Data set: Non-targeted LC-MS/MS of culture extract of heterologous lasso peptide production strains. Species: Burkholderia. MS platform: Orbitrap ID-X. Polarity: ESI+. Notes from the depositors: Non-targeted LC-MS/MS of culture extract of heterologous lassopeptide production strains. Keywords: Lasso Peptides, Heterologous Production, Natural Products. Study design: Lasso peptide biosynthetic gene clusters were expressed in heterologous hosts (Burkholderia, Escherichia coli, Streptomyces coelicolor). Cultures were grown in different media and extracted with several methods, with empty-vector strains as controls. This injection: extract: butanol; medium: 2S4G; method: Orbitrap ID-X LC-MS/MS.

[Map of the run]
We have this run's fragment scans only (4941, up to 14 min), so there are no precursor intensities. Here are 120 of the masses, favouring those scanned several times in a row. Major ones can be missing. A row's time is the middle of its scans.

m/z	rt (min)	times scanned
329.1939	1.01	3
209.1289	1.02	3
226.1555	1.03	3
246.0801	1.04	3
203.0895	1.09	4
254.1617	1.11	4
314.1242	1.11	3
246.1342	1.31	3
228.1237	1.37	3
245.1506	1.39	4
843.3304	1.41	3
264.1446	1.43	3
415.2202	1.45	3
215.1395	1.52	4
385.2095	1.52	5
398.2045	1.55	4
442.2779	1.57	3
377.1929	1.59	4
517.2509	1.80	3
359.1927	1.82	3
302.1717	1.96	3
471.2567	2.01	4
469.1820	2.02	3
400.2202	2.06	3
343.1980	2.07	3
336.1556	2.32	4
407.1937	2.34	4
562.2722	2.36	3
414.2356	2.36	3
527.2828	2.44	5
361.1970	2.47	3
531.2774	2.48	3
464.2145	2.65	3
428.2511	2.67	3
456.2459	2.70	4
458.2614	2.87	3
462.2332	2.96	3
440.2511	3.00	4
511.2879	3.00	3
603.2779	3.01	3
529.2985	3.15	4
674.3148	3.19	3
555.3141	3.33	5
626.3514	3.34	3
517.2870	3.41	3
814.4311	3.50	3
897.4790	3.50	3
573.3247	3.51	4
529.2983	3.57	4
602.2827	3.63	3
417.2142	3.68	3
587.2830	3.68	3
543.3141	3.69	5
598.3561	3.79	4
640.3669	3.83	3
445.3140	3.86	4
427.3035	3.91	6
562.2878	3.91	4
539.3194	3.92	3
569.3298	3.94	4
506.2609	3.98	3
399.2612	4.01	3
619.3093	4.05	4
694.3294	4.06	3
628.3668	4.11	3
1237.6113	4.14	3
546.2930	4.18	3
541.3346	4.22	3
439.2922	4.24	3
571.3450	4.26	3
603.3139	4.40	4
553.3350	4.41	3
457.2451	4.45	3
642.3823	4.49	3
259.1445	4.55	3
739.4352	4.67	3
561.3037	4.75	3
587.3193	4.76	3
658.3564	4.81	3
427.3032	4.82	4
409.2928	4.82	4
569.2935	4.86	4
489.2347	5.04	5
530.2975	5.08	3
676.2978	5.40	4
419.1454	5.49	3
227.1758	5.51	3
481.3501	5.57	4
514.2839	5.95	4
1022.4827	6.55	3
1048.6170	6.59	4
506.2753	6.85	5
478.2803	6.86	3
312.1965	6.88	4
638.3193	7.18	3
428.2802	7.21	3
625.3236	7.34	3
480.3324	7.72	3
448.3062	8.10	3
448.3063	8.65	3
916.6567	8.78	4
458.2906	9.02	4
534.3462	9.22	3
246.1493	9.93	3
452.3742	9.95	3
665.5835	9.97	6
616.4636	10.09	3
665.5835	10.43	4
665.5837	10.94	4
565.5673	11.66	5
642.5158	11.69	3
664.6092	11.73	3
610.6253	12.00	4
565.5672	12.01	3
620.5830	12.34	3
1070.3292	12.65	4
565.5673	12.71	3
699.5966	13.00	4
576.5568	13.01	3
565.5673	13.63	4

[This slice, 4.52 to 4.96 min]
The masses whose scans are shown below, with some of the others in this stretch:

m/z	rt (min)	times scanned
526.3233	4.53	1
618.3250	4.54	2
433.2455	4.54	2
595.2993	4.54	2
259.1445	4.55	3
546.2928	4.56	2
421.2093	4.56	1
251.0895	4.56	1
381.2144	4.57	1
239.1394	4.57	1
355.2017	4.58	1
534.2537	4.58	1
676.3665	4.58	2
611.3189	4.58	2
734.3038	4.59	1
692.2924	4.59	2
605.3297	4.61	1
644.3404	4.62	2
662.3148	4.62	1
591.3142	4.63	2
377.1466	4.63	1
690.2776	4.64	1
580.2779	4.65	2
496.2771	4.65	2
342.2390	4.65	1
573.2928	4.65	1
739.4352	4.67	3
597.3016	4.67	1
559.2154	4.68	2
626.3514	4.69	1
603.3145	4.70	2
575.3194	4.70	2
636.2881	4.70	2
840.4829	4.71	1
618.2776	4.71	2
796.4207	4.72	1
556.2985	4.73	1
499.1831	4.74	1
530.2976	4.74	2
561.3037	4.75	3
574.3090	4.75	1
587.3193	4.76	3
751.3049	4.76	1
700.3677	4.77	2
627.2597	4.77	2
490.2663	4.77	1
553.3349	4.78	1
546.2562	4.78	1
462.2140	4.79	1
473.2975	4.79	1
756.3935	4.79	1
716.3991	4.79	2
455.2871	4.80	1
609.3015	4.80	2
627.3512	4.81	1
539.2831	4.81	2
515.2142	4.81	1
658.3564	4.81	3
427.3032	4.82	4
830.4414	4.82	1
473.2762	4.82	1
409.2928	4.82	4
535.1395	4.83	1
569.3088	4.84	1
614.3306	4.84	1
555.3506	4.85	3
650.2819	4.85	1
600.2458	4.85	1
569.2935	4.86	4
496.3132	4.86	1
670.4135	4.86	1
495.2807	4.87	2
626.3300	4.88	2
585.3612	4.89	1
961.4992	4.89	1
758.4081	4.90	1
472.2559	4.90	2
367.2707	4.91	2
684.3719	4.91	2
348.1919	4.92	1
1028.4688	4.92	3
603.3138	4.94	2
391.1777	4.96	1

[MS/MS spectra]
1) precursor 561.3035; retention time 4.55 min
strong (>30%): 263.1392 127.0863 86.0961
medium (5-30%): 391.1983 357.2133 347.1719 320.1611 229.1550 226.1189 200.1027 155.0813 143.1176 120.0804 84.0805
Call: Tentative composition C27H41N6O7+.
Peaks: 84.0805 C5H10N+ | 86.0961 C5H12N+ | 120.0804 C8H10N+ | 127.0863 C6H11N2O+ | 143.1176 C7H15N2O+ | 155.0813 C7H11N2O2+ | 200.1027 C8H14N3O3+ | 226.1189 C10H16N3O3+ | 229.1550 C11H21N2O3+ | 263.1392 C14H19N2O3+ | 320.1611 C16H22N3O4+ | 347.1719 C17H23N4O4+ | 357.2133 C16H29N4O5+ | 391.1983 C19H27N4O5+

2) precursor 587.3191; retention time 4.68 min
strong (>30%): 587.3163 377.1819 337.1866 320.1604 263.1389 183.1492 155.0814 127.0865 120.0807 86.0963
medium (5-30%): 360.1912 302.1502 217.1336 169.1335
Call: Ion C29H43N6O7+, likely [M+H]+ of C29H42N6O7; structure open.
Peaks: 86.0963 C5H12N+ | 120.0807 C8H10N+ | 127.0865 C6H11N2O+ | 155.0814 C7H11N2O2+ | 169.1335 C9H17N2O+ | 183.1492 C10H19N2O+ | 217.1336 C13H17N2O+ | 263.1389 C14H19N2O3+ | 302.1502 C16H20N3O3+ | 320.1604 C16H22N3O4+ | 337.1866 C16H25N4O4+ | 360.1912 C19H26N3O4+ | 377.1819 C18H25N4O5+ | 587.3163 precursor

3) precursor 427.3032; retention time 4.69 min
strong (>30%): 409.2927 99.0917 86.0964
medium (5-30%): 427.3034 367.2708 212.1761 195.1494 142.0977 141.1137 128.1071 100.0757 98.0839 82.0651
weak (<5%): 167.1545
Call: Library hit: leupeptin; C20H38N6O4; [M+H]+; CC(=O)NC(CC(C)C)C(=O)NC(CC(C)C)C(=O)NC(C=O)CCCN=C(N)N. Stereochemistry is not determined.
Peaks: 82.0651 C5H8N+ | 86.0964 C5H12N+ | 99.0917 C5H11N2+ | 100.0757 C5H10NO+ | 128.1071 C7H14NO+ | 141.1137 C6H13N4+ | 142.0977 C6H12N3O+ | 167.1545 C10H19N2+ | 195.1494 C11H19N2O+ | 212.1761 C11H22N3O+ | 367.2708 C19H35N4O3+ | 409.2927 C20H37N6O3+ | 427.3034 precursor

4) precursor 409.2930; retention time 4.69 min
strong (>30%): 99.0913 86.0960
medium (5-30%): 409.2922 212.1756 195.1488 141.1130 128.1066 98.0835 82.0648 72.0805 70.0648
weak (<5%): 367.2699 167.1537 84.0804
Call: Appears at about the same time as scan 3, and together they fit one molecule, C20H38N6O4, as [M+H]+ there and [M+H-H2O]+ here. That would make the ion C20H37N6O3+.
Peaks: 82.0648 C5H8N+ | 86.0960 C5H12N+ | 99.0913 C5H11N2+ | 128.1066 C7H14NO+ | 141.1130 C6H13N4+ | 167.1537 C10H19N2+ | 195.1488 C11H19N2O+ | 212.1756 C11H22N3O+ | 367.2699 C19H35N4O3+ | 409.2922 precursor

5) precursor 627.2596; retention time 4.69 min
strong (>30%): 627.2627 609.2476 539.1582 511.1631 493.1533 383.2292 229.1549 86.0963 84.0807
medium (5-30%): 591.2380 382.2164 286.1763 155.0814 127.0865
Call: Mass differences fit H2O to 609.2476, 2 H2O to 591.2380. Fragments with one fitting formula: 155.0814 C7H11N2O2+, 127.0865 C6H11N2O+, 86.0963 C5H12N+, 84.0807 C5H10N+. No confident formula. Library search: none.

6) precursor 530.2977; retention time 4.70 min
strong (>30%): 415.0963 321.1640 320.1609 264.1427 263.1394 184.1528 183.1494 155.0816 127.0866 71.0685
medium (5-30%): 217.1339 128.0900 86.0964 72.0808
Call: Ion C27H40N5O6+, likely [M+H]+ of C27H39N5O6; structure open.
Peaks: 72.0808 C4H10N+ | 86.0964 C5H12N+ | 127.0866 C6H11N2O+ | 155.0816 C7H11N2O2+ | 183.1494 C10H19N2O+ | 217.1339 C13H17N2O+ | 263.1394 C14H19N2O3+ | 320.1609 C16H22N3O4+
Possible structures for C27H39N5O6 [M+H]+ (probability): 0.08 CCC(C)C(NC(=O)C1CCCN1)C(=O)NCC(=O)N1CCCC1C(=O)NC(Cc1ccccc1)C(=O)O (in silico) | 0.04 CC(C)CC(NC(=O)C1CCCN1)C(=O)NCC(=O)N1CCCC1C(=O)NC(Cc1ccccc1)C(=O)O (in silico) | 0.88 none of these

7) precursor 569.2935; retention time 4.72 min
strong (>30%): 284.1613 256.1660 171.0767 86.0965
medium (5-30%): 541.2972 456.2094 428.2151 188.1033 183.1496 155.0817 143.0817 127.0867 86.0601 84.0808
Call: Ion C25H41N6O9+, likely [M+H]+ of C25H40N6O9; structure open.
Peaks: 84.0808 C5H10N+ | 86.0601 C4H8NO+ | 86.0965 C5H12N+ | 127.0867 C6H11N2O+ | 143.0817 C6H11N2O2+ | 155.0817 C7H11N2O2+ | 171.0767 C7H11N2O3+ | 183.1496 C10H19N2O+ | 188.1033 C7H14N3O3+ | 256.1660 C12H22N3O3+ | 284.1613 C13H22N3O4+ | 428.2151 C18H30N5O7+ | 456.2094 C19H30N5O8+ | 541.2972 C24H41N6O8+

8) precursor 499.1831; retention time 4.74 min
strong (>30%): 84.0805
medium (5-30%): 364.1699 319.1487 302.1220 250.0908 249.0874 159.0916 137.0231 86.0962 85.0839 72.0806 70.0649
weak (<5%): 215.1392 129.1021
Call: Fragments with one fitting formula: 159.0916 C10H11N2+, 86.0962 C5H12N+, 84.0805 C5H10N+, 72.0806 C4H10N+, 70.0649 C4H8N+. Formula candidates: C24H27N4O8+ 0.11. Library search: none.

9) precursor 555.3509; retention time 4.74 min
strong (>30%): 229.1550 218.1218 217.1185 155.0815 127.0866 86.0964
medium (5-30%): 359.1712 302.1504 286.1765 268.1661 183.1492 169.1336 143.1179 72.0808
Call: Ion C26H47N6O7+, likely [M+H]+ of C26H46N6O7; structure open.
Peaks: 72.0808 C4H10N+ | 86.0964 C5H12N+ | 127.0866 C6H11N2O+ | 143.1179 C7H15N2O+ | 155.0815 C7H11N2O2+ | 169.1336 C9H17N2O+ | 183.1492 C10H19N2O+ | 217.1185 C9H17N2O4+ | 229.1550 C11H21N2O3+ | 268.1661 C13H22N3O3+ | 286.1765 C13H24N3O4+ | 302.1504 C16H20N3O3+

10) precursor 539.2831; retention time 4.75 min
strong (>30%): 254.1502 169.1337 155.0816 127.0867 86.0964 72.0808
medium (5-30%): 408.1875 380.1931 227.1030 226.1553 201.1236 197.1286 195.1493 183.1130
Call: Ion C24H39N6O8+, likely [M+H]+ of C24H38N6O8; structure open.
Peaks: 72.0808 C4H10N+ | 86.0964 C5H12N+ | 127.0867 C6H11N2O+ | 155.0816 C7H11N2O2+ | 169.1337 C9H17N2O+ | 183.1130 C9H15N2O2+ | 195.1493 C11H19N2O+ | 197.1286 C10H17N2O2+ | 201.1236 C9H17N2O3+ | 226.1553 C11H20N3O2+ | 227.1030 C10H15N2O4+ | 254.1502 C12H20N3O3+ | 380.1931 C17H26N5O5+ | 408.1875 C18H26N5O6+

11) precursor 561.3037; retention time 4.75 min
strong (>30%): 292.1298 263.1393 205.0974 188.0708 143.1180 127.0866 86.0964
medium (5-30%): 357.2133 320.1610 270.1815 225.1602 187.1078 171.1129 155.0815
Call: Ion C27H41N6O7+, likely [M+H]+ of C27H40N6O7; structure open. Likely class: Polypeptides.
Peaks: 86.0964 C5H12N+ | 127.0866 C6H11N2O+ | 143.1180 C7H15N2O+ | 155.0815 C7H11N2O2+ | 171.1129 C8H15N2O2+ | 187.1078 C8H15N2O3+ | 188.0708 C11H10NO2+ | 205.0974 C11H13N2O2+ | 225.1602 C12H21N2O2+ | 263.1393 C14H19N2O3+ | 270.1815 C13H24N3O3+ | 292.1298 C14H18N3O4+ | 320.1610 C16H22N3O4+ | 357.2133 C16H29N4O5+

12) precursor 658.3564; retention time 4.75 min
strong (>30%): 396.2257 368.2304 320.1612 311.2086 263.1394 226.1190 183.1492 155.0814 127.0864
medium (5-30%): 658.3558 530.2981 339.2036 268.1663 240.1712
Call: Ion C32H48N7O8+, likely [M+H]+ of C32H47N7O8; structure open. Likely class: Polypeptides.
Peaks: 127.0864 C6H11N2O+ | 155.0814 C7H11N2O2+ | 183.1492 C10H19N2O+ | 226.1190 C10H16N3O3+ | 240.1712 C12H22N3O2+ | 263.1394 C14H19N2O3+ | 268.1663 C13H22N3O3+ | 311.2086 C15H27N4O3+ | 339.2036 C16H27N4O4+ | 368.2304 C17H30N5O4+ | 530.2981 C27H40N5O6+ | 658.3558 precursor

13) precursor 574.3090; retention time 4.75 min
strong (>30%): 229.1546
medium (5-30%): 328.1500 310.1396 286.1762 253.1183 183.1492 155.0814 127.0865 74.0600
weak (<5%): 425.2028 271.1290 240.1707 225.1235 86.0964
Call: Tentative composition C25H44N5O10+. Another ion of the same compound would help confirm this.
Peaks: 74.0600 C3H8NO+ | 86.0964 C5H12N+ | 127.0865 C6H11N2O+ | 155.0814 C7H11N2O2+ | 183.1492 C10H19N2O+ | 229.1546 C11H21N2O3+ | 253.1183 C12H17N2O4+ | 286.1762 C13H24N3O4+ | 310.1396 C14H20N3O5+ | 328.1500 C14H22N3O6+

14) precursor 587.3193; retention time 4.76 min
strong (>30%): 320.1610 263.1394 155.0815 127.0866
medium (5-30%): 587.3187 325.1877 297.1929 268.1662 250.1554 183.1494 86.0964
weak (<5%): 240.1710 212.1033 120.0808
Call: Ion C29H43N6O7+, likely [M+H]+ of C29H42N6O7; structure open. Likely class: Polypeptides.
Peaks: 86.0964 C5H12N+ | 127.0866 C6H11N2O+ | 155.0815 C7H11N2O2+ | 183.1494 C10H19N2O+ | 212.1033 C9H14N3O3+ | 240.1710 C12H22N3O2+ | 250.1554 C13H20N3O2+ | 263.1394 C14H19N2O3+ | 268.1662 C13H22N3O3+ | 297.1929 C14H25N4O3+ | 320.1610 C16H22N3O4+ | 325.1877 C15H25N4O4+ | 587.3187 precursor
Possible structures for C29H42N6O7 [M+H]+ (probability): 0.12 CC(C)CC(NC(=O)C1CCCN1C(=O)CN)C(=O)NCC(=O)N1CCCC1C(=O)NC(Cc1ccccc1)C(=O)O (in silico) | 0.88 none of these

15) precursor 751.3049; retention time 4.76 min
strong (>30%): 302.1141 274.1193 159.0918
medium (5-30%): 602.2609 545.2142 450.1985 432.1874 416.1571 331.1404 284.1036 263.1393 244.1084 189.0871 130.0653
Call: Ion C35H43N8O11+, likely [M+H]+ of C35H42N8O11; structure open.
Peaks: 130.0653 C9H8N+ | 159.0918 C10H11N2+ | 189.0871 C7H13N2O4+ | 244.1084 C13H14N3O2+ | 263.1393 C14H19N2O3+ | 274.1193 C14H16N3O3+ | 284.1036 C15H14N3O3+ | 416.1571 C19H22N5O6+

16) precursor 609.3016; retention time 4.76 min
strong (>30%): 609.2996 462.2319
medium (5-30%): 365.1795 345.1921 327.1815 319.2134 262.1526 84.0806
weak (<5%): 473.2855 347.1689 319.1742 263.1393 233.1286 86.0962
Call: Elutes with scan 2, and the two masses fit one molecule, C29H42N6O7, as [M+H]+ there and [M+Na]+ here. So this ion is probably C29H42N6NaO7+.
Peaks: 84.0806 C5H10N+ | 262.1526 C12H21N3NaO2+ | 263.1393 C14H19N2O3+ | 319.2134 C17H27N4O2+ | 462.2319 C20H33N5NaO6+ | 609.2996 precursor
Possible structures for C29H42N6O7 [M+Na]+ (probability): 0.05 CC(C)CC(NC(=O)C1CCCN1C(=O)CN)C(=O)NCC(=O)N1CCCC1C(=O)NC(Cc1ccccc1)C(=O)O (in silico) | 0.05 CCC(C)C(NC(=O)C1CCCN1C(=O)CN)C(=O)NCC(=O)N1CCCC1C(=O)NC(Cc1ccccc1)C(=O)O (in silico) | 0.90 none of these

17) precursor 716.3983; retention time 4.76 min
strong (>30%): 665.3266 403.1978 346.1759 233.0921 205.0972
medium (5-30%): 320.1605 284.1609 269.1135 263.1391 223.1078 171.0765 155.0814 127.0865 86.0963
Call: Fragments with one fitting formula: 171.0765 C7H11N2O3+, 155.0814 C7H11N2O2+, 127.0865 C6H11N2O+, 86.0963 C5H12N+. No confident formula. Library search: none.

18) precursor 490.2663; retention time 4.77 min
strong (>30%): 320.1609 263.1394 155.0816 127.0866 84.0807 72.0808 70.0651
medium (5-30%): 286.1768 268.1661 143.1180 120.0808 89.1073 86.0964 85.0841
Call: Ion C24H36N5O6+, likely [M+H]+ of C24H35N5O6; structure open. Likely class: Polypeptides.
Peaks: 70.0651 C4H8N+ | 72.0808 C4H10N+ | 84.0807 C5H10N+ | 86.0964 C5H12N+ | 89.1073 C4H13N2+ | 120.0808 C8H10N+ | 127.0866 C6H11N2O+ | 143.1180 C7H15N2O+ | 155.0816 C7H11N2O2+ | 263.1394 C14H19N2O3+ | 268.1661 C13H22N3O3+ | 286.1768 C13H24N3O4+ | 320.1609 C16H22N3O4+

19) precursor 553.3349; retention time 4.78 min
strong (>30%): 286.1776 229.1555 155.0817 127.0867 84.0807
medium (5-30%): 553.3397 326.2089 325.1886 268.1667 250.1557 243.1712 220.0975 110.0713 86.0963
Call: Ion C26H45N6O7+, likely [M+H]+ of C26H44N6O7; structure open. Likely class: Polypeptides.
Peaks: 84.0807 C5H10N+ | 86.0963 C5H12N+ | 110.0713 C5H8N3+ | 127.0867 C6H11N2O+ | 155.0817 C7H11N2O2+ | 220.0975 C12H14NO3+ | 229.1555 C11H21N2O3+ | 243.1712 C12H23N2O3+ | 250.1557 C13H20N3O2+ | 325.1886 C17H27NO5+• | 553.3397 precursor

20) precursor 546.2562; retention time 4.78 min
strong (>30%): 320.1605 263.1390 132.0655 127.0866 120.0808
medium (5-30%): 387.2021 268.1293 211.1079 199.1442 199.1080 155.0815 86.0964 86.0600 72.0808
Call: Ion C26H36N5O8+, likely [M+H]+ of C26H35N5O8; structure open.
Peaks: 72.0808 C4H10N+ | 86.0600 C4H8NO+ | 86.0964 C5H12N+ | 120.0808 C8H10N+ | 127.0866 C6H11N2O+ | 132.0655 C5H10NO3+ | 155.0815 C7H11N2O2+ | 199.1080 C9H15N2O3+ | 199.1442 C10H19N2O2+ | 211.1079 C10H15N2O3+ | 263.1390 C14H19N2O3+ | 268.1293 C12H18N3O4+ | 320.1605 C16H22N3O4+

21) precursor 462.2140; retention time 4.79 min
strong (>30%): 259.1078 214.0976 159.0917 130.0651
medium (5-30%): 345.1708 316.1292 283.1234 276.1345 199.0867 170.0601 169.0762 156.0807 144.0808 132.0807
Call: Ion C25H28N5O4+, likely [M+H]+ of C25H27N5O4; structure open.
Peaks: 130.0651 C9H8N+ | 132.0807 C9H10N+ | 144.0808 C10H10N+ | 156.0807 C11H10N+ | 159.0917 C10H11N2+ | 169.0762 C11H9N2+ | 170.0601 C11H8NO+ | 199.0867 C12H11N2O+ | 214.0976 C12H12N3O+ | 259.1078 C14H15N2O3+ | 276.1345 C14H18N3O3+ | 283.1234 C20H15N2+ | 316.1292 C16H18N3O4+ | 345.1708 C21H21N4O+
Possible structures for C25H27N5O4 [M+H]+ (probability): 0.50 CC(NC(=O)C(Cc1c[nH]c2ccccc12)NC(=O)C(N)Cc1c[nH]c2ccccc12)C(=O)O | 0.50 none of these

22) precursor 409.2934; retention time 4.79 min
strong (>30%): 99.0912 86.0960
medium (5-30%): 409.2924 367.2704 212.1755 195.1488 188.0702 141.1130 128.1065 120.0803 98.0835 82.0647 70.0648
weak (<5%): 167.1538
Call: Elutes with scan 3, and the two masses fit one molecule, C20H38N6O4, as [M+H]+ there and [M+H-H2O]+ here. So this ion is probably C20H37N6O3+.
Peaks: 70.0648 C4H8N+ | 82.0647 C5H8N+ | 86.0960 C5H12N+ | 99.0912 C5H11N2+ | 120.0803 C8H10N+ | 128.1065 C7H14NO+ | 141.1130 C6H13N4+ | 167.1538 C10H19N2+ | 188.0702 C11H10NO2+ | 195.1488 C11H19N2O+ | 212.1755 C11H22N3O+ | 367.2704 C19H35N4O3+ | 409.2924 precursor

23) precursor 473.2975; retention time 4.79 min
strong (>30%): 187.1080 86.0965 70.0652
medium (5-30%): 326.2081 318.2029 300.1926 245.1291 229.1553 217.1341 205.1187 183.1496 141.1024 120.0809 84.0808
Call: Ion C22H41N4O7+, likely [M+H]+ of C22H40N4O7; structure open. Likely class: Carboxylic acids and derivatives.
Peaks: 70.0652 C4H8N+ | 84.0808 C5H10N+ | 86.0965 C5H12N+ | 120.0809 C8H10N+ | 141.1024 C7H13N2O+ | 183.1496 C10H19N2O+ | 187.1080 C8H15N2O3+ | 205.1187 C8H17N2O4+ | 217.1341 C13H17N2O+ | 229.1553 C11H21N2O3+ | 245.1291 C14H17N2O2+ | 300.1926 C14H26N3O4+ | 318.2029 C14H28N3O5+ | 326.2081 C16H28N3O4+

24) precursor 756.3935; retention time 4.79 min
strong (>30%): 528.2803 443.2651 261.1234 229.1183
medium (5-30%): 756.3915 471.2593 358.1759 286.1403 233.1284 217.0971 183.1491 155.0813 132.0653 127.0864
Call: Fragments with one fitting formula: 155.0813 C7H11N2O2+, 132.0653 C5H10NO3+, 127.0864 C6H11N2O+. No confident formula. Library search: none.

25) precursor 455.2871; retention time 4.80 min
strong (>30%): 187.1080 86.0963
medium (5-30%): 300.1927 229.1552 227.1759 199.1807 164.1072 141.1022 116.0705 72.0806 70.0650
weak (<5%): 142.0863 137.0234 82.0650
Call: Elutes with scan 23, and the two masses fit one molecule, C22H40N4O7, as [M+H]+ there and [M+H-H2O]+ here. The ion is then C22H39N4O6+.
Peaks: 70.0650 C4H8N+ | 72.0806 C4H10N+ | 82.0650 C5H8N+ | 86.0963 C5H12N+ | 116.0705 C5H10NO2+ | 137.0234 C7H5O3+ | 141.1022 C7H13N2O+ | 164.1072 C10H14NO+ | 187.1080 C8H15N2O3+ | 199.1807 C11H23N2O+ | 227.1759 C12H23N2O2+ | 229.1552 C11H21N2O3+ | 300.1927 C14H26N3O4+

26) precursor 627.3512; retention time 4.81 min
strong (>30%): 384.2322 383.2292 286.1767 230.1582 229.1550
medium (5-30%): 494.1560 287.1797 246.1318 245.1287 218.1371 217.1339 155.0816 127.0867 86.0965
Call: Tentatively Isoleucine, L-prolyl-phenylalanyl-prolylglycyl-prolyl-, CCC(C)C(NC(=O)C1CCCN1C(=O)CNC(=O)C1CCCN1C(=O)C(Cc1ccccc1)NC(=O)C1CCCN1)C(=O)O or a related isomer (C32H46N6O7, [M+H]+).
Peaks: 86.0965 C5H12N+ | 127.0867 C6H11N2O+ | 155.0816 C7H11N2O2+ | 217.1339 C13H17N2O+ | 229.1550 C11H21N2O3+ | 245.1287 C14H17N2O2+ | 286.1767 C13H24N3O4+ | 287.1797 C22H23+ | 383.2292 C18H31N4O5+ | 384.2322 C27H30NO+

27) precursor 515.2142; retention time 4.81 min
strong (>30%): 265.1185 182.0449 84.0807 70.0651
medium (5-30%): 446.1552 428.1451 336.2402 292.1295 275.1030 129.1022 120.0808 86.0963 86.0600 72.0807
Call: Fragments with one fitting formula: 129.1022 C6H13N2O+, 120.0808 C8H10N+, 86.0963 C5H12N+, 86.0600 C4H8NO+, 84.0807 C5H10N+, 72.0807 C4H10N+, 70.0651 C4H8N+. Formula candidates: C25H31N4O8+ 0.29. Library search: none.

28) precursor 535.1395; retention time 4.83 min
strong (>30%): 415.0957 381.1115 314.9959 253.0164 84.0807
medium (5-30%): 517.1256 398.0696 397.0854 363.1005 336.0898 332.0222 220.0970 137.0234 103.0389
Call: Fragments with one fitting formula: 103.0389 C4H7O3+, 84.0807 C5H10N+. Formula candidates: C24H27N2O10S+ 0.09. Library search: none.

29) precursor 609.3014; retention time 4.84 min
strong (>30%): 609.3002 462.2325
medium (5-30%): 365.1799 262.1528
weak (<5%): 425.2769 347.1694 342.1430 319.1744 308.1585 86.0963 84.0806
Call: Comes out with scan 2, and the two masses fit one molecule, C29H42N6O7, as [M+H]+ there and [M+Na]+ here. That would make the ion C29H42N6NaO7+.
Peaks: 262.1528 C12H21N3NaO2+ | 365.1799 C15H26N4NaO5+ | 462.2325 C20H33N5NaO6+ | 609.3002 precursor
Possible structures for C29H42N6O7 [M+Na]+ (probability): 0.05 CC(C)CC(NC(=O)C1CCCN1C(=O)CN)C(=O)NCC(=O)N1CCCC1C(=O)NC(Cc1ccccc1)C(=O)O (in silico) | 0.05 CCC(C)C(NC(=O)C1CCCN1C(=O)CN)C(=O)NCC(=O)N1CCCC1C(=O)NC(Cc1ccccc1)C(=O)O (in silico) | 0.90 none of these

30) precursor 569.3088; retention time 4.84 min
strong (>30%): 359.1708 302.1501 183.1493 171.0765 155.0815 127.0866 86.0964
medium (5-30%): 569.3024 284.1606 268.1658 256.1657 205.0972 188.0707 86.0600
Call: Ion C29H41N6O6+, likely [M+H]+ of C29H40N6O6; structure open.
Peaks: 86.0600 C4H8NO+ | 86.0964 C5H12N+ | 127.0866 C6H11N2O+ | 155.0815 C7H11N2O2+ | 171.0765 C7H11N2O3+ | 183.1493 C10H19N2O+ | 188.0707 C11H10NO2+ | 205.0972 C11H13N2O2+ | 256.1657 C12H22N3O3+ | 268.1658 C13H22N3O3+ | 284.1606 C13H22N3O4+ | 302.1501 C16H20N3O3+ | 359.1708 C18H23N4O4+ | 569.3024 precursor

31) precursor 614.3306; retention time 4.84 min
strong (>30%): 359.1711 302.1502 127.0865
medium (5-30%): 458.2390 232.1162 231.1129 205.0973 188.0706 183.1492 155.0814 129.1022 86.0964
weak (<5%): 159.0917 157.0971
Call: Ion C30H44N7O7+, likely [M+H]+ of C30H43N7O7; structure open. Likely class: Polypeptides.
Peaks: 86.0964 C5H12N+ | 127.0865 C6H11N2O+ | 129.1022 C6H13N2O+ | 155.0814 C7H11N2O2+ | 157.0971 C7H13N2O2+ | 159.0917 C10H11N2+ | 183.1492 C10H19N2O+ | 188.0706 C11H10NO2+ | 205.0973 C11H13N2O2+ | 231.1129 C13H15N2O2+ | 302.1502 C16H20N3O3+ | 359.1711 C18H23N4O4+ | 458.2390 C23H32N5O5+

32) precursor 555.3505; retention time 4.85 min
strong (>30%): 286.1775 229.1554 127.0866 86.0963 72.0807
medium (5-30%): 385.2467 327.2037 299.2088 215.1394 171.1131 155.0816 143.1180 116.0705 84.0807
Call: Ion C26H47N6O7+, likely [M+H]+ of C26H46N6O7; structure open.
Peaks: 72.0807 C4H10N+ | 84.0807 C5H10N+ | 86.0963 C5H12N+ | 116.0705 C5H10NO2+ | 127.0866 C6H11N2O+ | 143.1180 C7H15N2O+ | 155.0816 C7H11N2O2+ | 171.1131 C8H15N2O2+ | 215.1394 C10H19N2O3+ | 229.1554 C11H21N2O3+ | 299.2088 C14H27N4O3+ | 327.2037 C15H27N4O4+ | 385.2467 C20H35NO6+•

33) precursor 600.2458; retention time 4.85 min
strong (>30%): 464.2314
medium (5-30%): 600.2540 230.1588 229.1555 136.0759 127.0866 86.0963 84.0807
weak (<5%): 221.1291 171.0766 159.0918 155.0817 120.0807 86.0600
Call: Fragments with one fitting formula: 136.0759 C8H10NO+, 127.0866 C6H11N2O+, 86.0963 C5H12N+, 84.0807 C5H10N+. No confident formula. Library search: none.

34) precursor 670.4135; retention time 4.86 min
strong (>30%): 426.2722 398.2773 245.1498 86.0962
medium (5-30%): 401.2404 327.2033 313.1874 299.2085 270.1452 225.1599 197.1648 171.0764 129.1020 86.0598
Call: Tentative composition C31H56N7O9+. Another ion of the same compound would help confirm this.
Peaks: 86.0598 C4H8NO+ | 86.0962 C5H12N+ | 129.1020 C6H13N2O+ | 171.0764 C7H11N2O3+ | 197.1648 C11H21N2O+ | 225.1599 C12H21N2O2+ | 245.1498 C11H21N2O4+ | 270.1452 C12H20N3O4+ | 299.2085 C14H27N4O3+ | 313.1874 C14H25N4O4+ | 327.2033 C15H27N4O4+ | 398.2773 C19H36N5O4+ | 401.2404 C18H33N4O6+ | 426.2722 C20H36N5O5+

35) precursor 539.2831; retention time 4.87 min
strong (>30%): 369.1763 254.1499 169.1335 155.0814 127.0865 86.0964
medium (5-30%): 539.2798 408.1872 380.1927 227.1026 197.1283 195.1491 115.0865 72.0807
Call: Ion C24H39N6O8+, likely [M+H]+ of C24H38N6O8; structure open.
Peaks: 72.0807 C4H10N+ | 86.0964 C5H12N+ | 115.0865 C5H11N2O+ | 127.0865 C6H11N2O+ | 155.0814 C7H11N2O2+ | 169.1335 C9H17N2O+ | 195.1491 C11H19N2O+ | 197.1283 C10H17N2O2+ | 227.1026 C10H15N2O4+ | 254.1499 C12H20N3O3+ | 369.1763 C16H25N4O6+ | 380.1927 C17H26N5O5+ | 408.1872 C18H26N5O6+ | 539.2798 precursor

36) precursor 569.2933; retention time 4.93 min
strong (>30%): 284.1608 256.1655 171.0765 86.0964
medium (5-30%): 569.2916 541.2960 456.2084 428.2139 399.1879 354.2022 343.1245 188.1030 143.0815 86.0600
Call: Ion C25H41N6O9+, likely [M+H]+ of C25H40N6O9; structure open.
Peaks: 86.0600 C4H8NO+ | 86.0964 C5H12N+ | 143.0815 C6H11N2O2+ | 171.0765 C7H11N2O3+ | 188.1030 C7H14N3O3+ | 256.1655 C12H22N3O3+ | 284.1608 C13H22N3O4+ | 343.1245 C13H19N4O7+ | 354.2022 C17H28N3O5+ | 399.1879 C17H27N4O7+ | 428.2139 C18H30N5O7+ | 456.2084 C19H30N5O8+ | 569.2916 precursor

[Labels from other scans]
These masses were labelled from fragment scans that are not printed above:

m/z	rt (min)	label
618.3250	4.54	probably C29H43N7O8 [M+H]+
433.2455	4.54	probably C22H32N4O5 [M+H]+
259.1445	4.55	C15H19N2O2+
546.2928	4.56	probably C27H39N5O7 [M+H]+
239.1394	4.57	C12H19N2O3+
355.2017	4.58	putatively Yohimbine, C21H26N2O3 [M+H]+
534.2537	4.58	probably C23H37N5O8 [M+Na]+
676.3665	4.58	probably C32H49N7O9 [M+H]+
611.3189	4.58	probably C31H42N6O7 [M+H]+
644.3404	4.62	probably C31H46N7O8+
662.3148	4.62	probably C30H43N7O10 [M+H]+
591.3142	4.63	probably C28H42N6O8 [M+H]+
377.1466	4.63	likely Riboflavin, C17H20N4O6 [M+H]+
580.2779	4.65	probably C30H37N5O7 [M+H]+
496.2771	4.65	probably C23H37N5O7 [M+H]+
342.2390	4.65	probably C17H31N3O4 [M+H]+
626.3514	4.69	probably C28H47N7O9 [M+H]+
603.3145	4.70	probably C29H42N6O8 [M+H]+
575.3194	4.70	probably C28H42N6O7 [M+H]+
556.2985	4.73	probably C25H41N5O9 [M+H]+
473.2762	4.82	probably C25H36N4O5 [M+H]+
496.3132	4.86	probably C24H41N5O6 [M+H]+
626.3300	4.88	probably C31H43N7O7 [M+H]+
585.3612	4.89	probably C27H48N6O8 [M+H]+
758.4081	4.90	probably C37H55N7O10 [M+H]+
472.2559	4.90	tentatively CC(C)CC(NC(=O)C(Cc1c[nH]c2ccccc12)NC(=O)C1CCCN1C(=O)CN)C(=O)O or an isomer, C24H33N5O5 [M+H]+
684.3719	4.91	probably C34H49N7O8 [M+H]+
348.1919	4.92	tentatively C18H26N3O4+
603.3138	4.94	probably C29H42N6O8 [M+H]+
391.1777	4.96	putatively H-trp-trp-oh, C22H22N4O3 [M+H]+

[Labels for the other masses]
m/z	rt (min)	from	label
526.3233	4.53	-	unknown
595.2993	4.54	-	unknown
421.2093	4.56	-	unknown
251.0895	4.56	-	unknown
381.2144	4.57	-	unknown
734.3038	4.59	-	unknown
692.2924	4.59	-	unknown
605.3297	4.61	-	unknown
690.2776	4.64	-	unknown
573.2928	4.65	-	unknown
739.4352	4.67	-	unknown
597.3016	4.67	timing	probably [M+Na]+ of the molecule that gives 575.3194 (C28H42N6O7)
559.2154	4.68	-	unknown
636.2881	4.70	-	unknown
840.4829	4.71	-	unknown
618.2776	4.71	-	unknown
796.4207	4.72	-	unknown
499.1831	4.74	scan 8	unknown
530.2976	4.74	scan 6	probably C27H39N5O6 [M+H]+
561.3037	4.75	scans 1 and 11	probably C27H40N6O7 [M+H]+
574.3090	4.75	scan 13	tentatively C25H44N5O10+
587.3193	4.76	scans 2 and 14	probably C29H42N6O7 [M+H]+
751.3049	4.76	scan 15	probably C35H42N8O11 [M+H]+
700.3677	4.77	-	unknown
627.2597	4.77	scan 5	unknown
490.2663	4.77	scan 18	probably C24H35N5O6 [M+H]+
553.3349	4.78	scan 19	probably C26H44N6O7 [M+H]+
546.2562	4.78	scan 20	probably C26H35N5O8 [M+H]+
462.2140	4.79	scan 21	probably C25H27N5O4 [M+H]+
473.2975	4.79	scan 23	probably C22H40N4O7 [M+H]+
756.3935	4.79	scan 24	unknown
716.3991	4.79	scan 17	unknown
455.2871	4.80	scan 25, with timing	probably [M+H-H2O]+ of the molecule that gives 473.2975 (C22H40N4O7)
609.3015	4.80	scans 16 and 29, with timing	probably [M+Na]+ of the molecule that gives 587.3193 (C29H42N6O7)
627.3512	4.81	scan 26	tentatively Isoleucine, L-prolyl-phenylalanyl-prolylglycyl-prolyl- or an isomer, C32H46N6O7 [M+H]+
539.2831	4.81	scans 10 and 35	probably C24H38N6O8 [M+H]+
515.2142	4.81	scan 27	unknown
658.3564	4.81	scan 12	probably C32H47N7O8 [M+H]+
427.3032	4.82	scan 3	putatively leupeptin or an isomer, C20H38N6O4 [M+H]+
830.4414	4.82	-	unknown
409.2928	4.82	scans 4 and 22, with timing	probably [M+H-H2O]+ of the molecule that gives 427.3032 (putatively leupeptin or an isomer)
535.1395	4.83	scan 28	unknown
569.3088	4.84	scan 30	probably C29H40N6O6 [M+H]+
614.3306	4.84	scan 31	probably C30H43N7O7 [M+H]+
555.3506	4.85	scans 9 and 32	probably C26H46N6O7 [M+H]+
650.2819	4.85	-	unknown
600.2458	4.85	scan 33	unknown
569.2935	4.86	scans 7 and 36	probably C25H40N6O9 [M+H]+
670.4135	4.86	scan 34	tentatively C31H56N7O9+
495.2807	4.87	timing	probably [M+Na]+ of the molecule that gives 473.2975 (C22H40N4O7)
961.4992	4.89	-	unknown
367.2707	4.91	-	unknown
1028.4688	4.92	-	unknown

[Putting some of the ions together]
- At 4.70 min, 2 masses probably come from one molecule, C28H42N6O7: 575.3194 [M+H]+ and 597.3016 [M+Na]+.
- At 4.76 min, 2 masses probably come from one molecule, C29H42N6O7: 587.3193 [M+H]+ and 609.3015 [M+Na]+.
- At 4.79 min, 3 masses probably come from one molecule, C22H40N4O7: 473.2975 [M+H]+, 495.2807 [M+Na]+ and 455.2871 [M+H-H2O]+.
- At 4.82 min, 2 masses probably come from one molecule, putatively leupeptin or an isomer (C20H38N6O4): 427.3032 [M+H]+ and 409.2928 [M+H-H2O]+.